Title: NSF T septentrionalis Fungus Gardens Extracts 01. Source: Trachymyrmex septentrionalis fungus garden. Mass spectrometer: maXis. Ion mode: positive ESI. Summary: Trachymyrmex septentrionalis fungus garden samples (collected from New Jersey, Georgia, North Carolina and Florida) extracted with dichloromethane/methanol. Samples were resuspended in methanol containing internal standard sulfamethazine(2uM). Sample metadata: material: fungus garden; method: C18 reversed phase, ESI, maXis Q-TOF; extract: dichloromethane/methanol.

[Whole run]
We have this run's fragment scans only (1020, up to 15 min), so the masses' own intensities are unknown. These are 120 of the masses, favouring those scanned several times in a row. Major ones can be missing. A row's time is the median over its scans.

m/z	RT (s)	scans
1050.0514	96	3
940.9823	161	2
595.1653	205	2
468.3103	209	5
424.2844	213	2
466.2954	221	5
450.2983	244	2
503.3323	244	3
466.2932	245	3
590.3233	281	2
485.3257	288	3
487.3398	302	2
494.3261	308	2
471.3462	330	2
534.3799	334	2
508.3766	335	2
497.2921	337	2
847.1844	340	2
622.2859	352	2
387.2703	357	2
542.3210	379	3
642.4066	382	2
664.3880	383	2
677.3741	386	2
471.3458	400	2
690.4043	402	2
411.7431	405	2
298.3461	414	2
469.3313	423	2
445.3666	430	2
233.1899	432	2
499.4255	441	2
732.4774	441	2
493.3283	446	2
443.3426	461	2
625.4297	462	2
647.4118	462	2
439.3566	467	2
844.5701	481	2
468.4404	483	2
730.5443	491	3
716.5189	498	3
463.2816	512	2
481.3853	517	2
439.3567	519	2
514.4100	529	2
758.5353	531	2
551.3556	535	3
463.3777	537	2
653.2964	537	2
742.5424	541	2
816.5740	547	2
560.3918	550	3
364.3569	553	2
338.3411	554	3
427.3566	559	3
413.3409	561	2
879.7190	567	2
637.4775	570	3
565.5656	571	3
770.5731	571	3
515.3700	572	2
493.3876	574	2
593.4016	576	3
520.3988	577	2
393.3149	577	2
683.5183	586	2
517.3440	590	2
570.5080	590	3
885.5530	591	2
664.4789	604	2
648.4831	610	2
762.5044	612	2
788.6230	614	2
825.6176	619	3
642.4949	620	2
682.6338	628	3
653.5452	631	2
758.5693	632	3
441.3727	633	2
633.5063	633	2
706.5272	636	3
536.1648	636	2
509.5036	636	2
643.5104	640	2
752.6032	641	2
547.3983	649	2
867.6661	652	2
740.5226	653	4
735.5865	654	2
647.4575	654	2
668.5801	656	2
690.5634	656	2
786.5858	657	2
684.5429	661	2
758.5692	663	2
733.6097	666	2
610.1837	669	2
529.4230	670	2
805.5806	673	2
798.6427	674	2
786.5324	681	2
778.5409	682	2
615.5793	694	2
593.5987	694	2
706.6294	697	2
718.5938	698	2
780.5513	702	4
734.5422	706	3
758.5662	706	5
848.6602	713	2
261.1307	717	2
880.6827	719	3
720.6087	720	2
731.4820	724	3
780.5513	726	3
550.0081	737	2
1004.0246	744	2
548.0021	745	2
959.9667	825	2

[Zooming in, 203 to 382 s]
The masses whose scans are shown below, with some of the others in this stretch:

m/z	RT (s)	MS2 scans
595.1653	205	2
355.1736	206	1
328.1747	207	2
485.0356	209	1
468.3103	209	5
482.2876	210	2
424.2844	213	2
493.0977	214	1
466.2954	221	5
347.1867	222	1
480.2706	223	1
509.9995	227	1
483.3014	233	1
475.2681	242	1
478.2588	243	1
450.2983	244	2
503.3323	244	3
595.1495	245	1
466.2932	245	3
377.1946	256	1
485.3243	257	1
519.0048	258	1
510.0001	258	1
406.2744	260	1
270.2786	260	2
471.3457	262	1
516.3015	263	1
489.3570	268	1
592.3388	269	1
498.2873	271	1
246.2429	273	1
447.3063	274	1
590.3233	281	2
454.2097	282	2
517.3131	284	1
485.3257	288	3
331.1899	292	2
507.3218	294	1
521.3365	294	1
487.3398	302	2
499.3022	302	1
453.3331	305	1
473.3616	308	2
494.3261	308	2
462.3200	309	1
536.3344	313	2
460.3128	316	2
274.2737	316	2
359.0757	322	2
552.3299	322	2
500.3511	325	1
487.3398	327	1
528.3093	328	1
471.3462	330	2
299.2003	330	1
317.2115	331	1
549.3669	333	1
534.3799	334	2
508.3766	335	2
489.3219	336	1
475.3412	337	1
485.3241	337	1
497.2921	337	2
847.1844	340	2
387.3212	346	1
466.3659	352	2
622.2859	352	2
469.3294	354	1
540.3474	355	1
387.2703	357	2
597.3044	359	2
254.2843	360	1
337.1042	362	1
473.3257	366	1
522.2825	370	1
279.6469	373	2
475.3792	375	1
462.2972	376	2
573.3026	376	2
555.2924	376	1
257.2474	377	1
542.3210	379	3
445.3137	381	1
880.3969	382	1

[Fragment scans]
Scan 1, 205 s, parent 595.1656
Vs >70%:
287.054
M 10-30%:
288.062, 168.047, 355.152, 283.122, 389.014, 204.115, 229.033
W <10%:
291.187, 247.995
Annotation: The ion is C27H31O15+. Likely class: Flavonoids.
Peak assignments: 204.115 = C13H16O2+•; 229.033 = C9H9O7+; 287.054 = C15H11O6+; 288.062 = C15H12O6+•; 355.152 = C21H23O5+; 389.014 = C17H9O11+

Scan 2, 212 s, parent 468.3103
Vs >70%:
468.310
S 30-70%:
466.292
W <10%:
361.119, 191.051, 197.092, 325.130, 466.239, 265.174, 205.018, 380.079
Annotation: Tentative composition C29H42NO4+.

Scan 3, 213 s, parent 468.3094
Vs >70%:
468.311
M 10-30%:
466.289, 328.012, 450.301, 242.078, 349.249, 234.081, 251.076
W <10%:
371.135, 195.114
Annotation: Tentative composition C29H42NO4+. A better scan would help confirm this.

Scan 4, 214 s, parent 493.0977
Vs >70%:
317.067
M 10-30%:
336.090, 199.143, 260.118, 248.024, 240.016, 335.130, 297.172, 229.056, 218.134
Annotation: The ion is C22H21O13+. A better scan would help confirm this. Much of the strong signal is not assigned to this ion.

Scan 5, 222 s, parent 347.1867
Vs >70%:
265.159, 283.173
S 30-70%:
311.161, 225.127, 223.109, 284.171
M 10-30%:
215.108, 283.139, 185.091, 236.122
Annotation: The ion is C20H27O5+. A better scan would help confirm this. Much of the strong signal is not assigned to this ion.

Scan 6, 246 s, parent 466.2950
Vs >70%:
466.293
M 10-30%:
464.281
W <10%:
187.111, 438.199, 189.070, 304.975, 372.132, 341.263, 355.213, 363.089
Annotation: Tentative composition C29H40NO4+.

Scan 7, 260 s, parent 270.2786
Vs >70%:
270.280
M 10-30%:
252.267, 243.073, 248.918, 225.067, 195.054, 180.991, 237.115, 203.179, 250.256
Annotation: Tentative composition C17H36NO+.

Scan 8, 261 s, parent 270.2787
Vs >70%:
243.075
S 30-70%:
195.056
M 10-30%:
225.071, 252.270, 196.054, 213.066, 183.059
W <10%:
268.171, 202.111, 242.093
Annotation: Tentative composition C17H36NO+. A better scan would help confirm this. Much of the strong signal is not assigned to this ion.

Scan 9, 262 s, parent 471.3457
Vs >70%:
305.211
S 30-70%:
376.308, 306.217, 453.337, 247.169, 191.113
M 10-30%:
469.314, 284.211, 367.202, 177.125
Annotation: The ion is C30H47O4+. Much of the strong signal is not assigned to this ion.

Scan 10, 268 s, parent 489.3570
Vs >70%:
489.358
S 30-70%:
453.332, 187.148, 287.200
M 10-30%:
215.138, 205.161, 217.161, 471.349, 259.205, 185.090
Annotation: The ion is C30H49O5+.

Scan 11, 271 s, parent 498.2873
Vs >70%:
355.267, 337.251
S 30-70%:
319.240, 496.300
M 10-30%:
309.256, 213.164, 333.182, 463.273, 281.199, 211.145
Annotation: Ion C26H44NO6S+, likely [M+H]+ of C26H43NO6S; structure open.

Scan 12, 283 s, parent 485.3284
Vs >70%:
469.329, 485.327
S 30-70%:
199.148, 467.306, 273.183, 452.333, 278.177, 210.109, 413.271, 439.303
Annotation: Tentative composition C30H45O5+. A better scan would help confirm this.

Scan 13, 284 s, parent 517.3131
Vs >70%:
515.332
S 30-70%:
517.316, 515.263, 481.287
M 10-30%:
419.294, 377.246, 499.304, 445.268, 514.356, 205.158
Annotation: Tentative composition C30H45O7+. A better scan would help confirm this. Much of the strong signal is not assigned to this ion.

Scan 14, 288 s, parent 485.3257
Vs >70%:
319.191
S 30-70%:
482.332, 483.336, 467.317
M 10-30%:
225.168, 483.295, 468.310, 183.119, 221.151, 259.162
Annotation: The ion is C30H45O5+. Much of the strong signal is not assigned to this ion.

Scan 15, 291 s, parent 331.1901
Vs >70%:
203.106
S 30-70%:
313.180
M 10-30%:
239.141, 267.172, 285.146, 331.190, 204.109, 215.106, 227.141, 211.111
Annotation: Tentative composition C20H27O4+. A better scan would help confirm this.
Peak assignments: 203.106 = C13H15O2+; 211.111 = C15H15O+; 215.106 = C14H15O2+; 313.180 = C20H25O3+ (loss of H2O); 331.190 = C20H27O4+ (precursor)

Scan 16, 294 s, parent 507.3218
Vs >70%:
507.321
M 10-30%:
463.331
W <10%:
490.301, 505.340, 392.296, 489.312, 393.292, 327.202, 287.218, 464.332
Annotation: Tentative composition C31H43N2O4+.
Peak assignments: 392.296 = C27H38NO+; 463.331 = C30H43N2O2+ (loss of CO2); 489.312 = C31H41N2O3+ (loss of H2O); 507.321 = C31H43N2O4+ (precursor)

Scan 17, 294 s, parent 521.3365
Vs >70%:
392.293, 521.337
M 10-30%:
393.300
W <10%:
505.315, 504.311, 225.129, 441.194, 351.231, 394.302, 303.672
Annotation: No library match. Formula candidates: C24H49N4O6S+, score 0.09. Neutral losses: C5H7NO3 to 392.293.

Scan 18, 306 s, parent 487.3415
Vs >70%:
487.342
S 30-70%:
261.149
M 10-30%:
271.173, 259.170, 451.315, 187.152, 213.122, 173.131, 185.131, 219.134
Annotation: The ion is C30H47O5+. Much of the strong signal is not assigned to this ion.

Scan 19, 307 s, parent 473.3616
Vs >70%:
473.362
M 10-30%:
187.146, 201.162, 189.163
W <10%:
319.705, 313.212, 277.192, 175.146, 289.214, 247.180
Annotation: Tentative composition C30H49O4+.

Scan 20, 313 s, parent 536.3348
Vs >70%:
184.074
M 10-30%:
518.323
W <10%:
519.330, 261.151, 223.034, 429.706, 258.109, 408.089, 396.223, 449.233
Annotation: Tentative composition C26H51NO8P+. A better scan would help confirm this.

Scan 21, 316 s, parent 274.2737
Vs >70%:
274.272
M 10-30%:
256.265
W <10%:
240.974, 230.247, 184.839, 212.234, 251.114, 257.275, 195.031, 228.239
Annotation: Ion C16H36NO2+, likely [M+H]+ of C16H35NO2; structure open.

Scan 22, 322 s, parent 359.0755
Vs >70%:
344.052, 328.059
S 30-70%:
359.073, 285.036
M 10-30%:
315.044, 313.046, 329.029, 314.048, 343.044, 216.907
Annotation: Tentative composition C18H15O8+.

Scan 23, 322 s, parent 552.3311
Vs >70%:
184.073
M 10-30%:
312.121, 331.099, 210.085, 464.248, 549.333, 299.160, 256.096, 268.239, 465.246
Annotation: Tentative composition C26H51NO9P+. A better scan would help confirm this.
Peak assignments: 184.073 = C5H15NO4P+; 256.096 = C15H14NO3+; 312.121 = C11H23NO7P+

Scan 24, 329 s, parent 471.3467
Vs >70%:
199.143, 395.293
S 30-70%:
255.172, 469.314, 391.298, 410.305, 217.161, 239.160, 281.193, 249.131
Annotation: The ion is C30H47O4+. Much of the strong signal is not assigned to this ion.

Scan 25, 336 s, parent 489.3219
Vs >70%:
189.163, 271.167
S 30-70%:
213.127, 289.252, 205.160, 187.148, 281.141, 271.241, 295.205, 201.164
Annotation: Tentative composition C29H45O6+. A better scan would help confirm this.

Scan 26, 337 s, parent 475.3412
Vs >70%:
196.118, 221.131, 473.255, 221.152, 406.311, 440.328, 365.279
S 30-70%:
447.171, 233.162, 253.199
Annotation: Tentative composition C29H47O5+. Much of the strong signal is not assigned to this ion.

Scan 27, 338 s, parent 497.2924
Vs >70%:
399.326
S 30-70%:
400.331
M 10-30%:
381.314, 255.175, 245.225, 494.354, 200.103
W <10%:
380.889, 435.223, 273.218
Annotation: Ion C27H45O6S+, likely [M+H]+ of C27H44O6S; structure open. Likely class: Steroids and steroid derivatives.
Peak assignments: 245.225 = C18H29+; 255.175 = C18H23O+; 399.326 = C27H43O2+ (loss of H2O4S)

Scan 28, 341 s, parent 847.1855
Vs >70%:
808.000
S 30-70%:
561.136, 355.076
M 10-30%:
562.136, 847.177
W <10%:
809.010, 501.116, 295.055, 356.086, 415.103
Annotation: Tentative composition C43H36NaO17+.

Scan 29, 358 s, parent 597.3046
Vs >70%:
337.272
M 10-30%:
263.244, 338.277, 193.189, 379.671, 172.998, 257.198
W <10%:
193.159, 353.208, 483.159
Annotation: Tentatively the lipid LPI 18:2 (C27H49O12P, [M+H]+). A better scan would help confirm this.
Peak assignments: 193.159 = C13H21O+; 337.272 = C21H37O3+; 353.208 = C16H34O6P+

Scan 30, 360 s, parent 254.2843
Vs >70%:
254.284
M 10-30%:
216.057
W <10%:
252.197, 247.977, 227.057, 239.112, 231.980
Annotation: Tentative composition C17H36N+. Possibly formed in the source.

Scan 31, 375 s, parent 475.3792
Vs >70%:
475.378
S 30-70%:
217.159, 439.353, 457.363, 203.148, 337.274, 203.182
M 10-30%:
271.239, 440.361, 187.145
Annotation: Tentative composition C30H51O4+. Much of the strong signal is not assigned to this ion.

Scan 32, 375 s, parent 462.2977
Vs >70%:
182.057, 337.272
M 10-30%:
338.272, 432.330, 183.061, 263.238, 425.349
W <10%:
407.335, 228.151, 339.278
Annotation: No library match. Formula candidates: C23H45NO6P+, score 0.33.

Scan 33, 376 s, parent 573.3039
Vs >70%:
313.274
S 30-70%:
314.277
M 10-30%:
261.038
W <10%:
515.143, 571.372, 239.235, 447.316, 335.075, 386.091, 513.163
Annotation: Tentatively the lipid LPI 16:0 (C25H49O12P, [M+H]+).
Peak assignments: 261.038 = C6H14O9P+; 313.274 = C19H37O3+

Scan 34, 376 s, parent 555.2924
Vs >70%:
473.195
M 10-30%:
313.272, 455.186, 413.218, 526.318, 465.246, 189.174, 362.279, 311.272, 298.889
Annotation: Tentative composition C25H48O11P+. Another ion of the same compound would help confirm this. Much of the strong signal is not assigned to this ion.

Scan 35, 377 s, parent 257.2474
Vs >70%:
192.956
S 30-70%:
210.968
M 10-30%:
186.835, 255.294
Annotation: Tentative composition C16H33O2+. Much of the strong signal is not assigned to this ion.

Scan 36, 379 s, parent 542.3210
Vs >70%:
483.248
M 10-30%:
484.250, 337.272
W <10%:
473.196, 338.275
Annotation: Ion C26H50NNaO7P+, likely [M+Na]+ of C26H50NO7P; structure open. Likely class: Glycerophospholipids.
Peak assignments: 483.248 = C23H41NaO7P+ (loss of C3H9N)

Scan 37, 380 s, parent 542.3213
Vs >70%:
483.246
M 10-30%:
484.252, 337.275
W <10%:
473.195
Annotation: Ion C26H50NNaO7P+, likely [M+Na]+ of C26H50NO7P; structure open. Likely class: Glycerophospholipids.
Peak assignments: 337.275 = C21H37O3+; 483.246 = C23H41NaO7P+ (loss of C3H9N)

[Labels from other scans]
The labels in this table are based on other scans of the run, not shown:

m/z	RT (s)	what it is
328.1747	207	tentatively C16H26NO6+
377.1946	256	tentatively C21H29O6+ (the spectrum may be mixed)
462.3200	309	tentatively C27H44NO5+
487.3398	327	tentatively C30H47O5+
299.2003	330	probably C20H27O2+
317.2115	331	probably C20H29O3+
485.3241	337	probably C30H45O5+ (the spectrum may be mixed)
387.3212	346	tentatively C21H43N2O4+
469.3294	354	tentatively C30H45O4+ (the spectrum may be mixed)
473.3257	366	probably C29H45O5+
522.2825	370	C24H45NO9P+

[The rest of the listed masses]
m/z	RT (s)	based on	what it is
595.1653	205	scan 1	C27H31O15+
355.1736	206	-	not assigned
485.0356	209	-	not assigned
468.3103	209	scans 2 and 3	tentatively C29H42NO4+
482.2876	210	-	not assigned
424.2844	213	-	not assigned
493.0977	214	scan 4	probably C22H21O13+ (the spectrum may be mixed)
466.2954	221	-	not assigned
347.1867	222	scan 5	probably C20H27O5+ (the spectrum may be mixed)
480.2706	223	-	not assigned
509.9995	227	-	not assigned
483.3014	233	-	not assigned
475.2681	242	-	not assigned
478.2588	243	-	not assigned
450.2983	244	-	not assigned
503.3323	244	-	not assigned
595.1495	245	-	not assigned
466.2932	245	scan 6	tentatively C29H40NO4+
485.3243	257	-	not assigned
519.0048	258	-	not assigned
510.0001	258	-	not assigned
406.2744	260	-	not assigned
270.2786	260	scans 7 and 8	tentatively C17H36NO+
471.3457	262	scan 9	probably C30H47O4+ (the spectrum may be mixed)
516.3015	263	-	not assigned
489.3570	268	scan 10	probably C30H49O5+
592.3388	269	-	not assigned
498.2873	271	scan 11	probably C26H43NO6S [M+H]+
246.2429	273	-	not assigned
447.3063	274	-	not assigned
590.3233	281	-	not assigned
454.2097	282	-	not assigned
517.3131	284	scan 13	tentatively C30H45O7+ (the spectrum may be mixed)
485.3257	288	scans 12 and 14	tentatively C30H45O5+
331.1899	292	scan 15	tentatively C20H27O4+
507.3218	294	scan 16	tentatively C31H43N2O4+
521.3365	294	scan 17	not assigned
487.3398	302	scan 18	probably C30H47O5+ (the spectrum may be mixed)
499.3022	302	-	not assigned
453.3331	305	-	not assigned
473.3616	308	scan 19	tentatively C30H49O4+
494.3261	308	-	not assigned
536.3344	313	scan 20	tentatively C26H51NO8P+
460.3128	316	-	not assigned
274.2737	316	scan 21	probably C16H35NO2 [M+H]+
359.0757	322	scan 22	tentatively C18H15O8+
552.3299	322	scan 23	tentatively C26H51NO9P+
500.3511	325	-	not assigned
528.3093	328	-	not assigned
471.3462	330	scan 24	probably C30H47O4+ (the spectrum may be mixed)
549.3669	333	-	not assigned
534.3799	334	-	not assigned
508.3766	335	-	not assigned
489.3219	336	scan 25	tentatively C29H45O6+
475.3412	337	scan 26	tentatively C29H47O5+ (the spectrum may be mixed)
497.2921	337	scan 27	probably C27H44O6S [M+H]+
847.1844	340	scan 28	tentatively C43H36NaO17+
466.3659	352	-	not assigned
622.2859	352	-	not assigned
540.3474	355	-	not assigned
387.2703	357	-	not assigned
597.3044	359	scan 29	tentatively LPI 18:2, C27H49O12P [M+H]+
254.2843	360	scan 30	tentatively C17H36N+
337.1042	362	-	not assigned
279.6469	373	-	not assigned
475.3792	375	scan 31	tentatively C30H51O4+ (the spectrum may be mixed)
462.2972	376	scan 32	not assigned
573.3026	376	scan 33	tentatively LPI 16:0, C25H49O12P [M+H]+
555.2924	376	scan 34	tentatively C25H48O11P+ (the spectrum may be mixed)
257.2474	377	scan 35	tentatively C16H33O2+ (the spectrum may be mixed)
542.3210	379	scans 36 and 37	probably C26H50NO7P [M+Na]+
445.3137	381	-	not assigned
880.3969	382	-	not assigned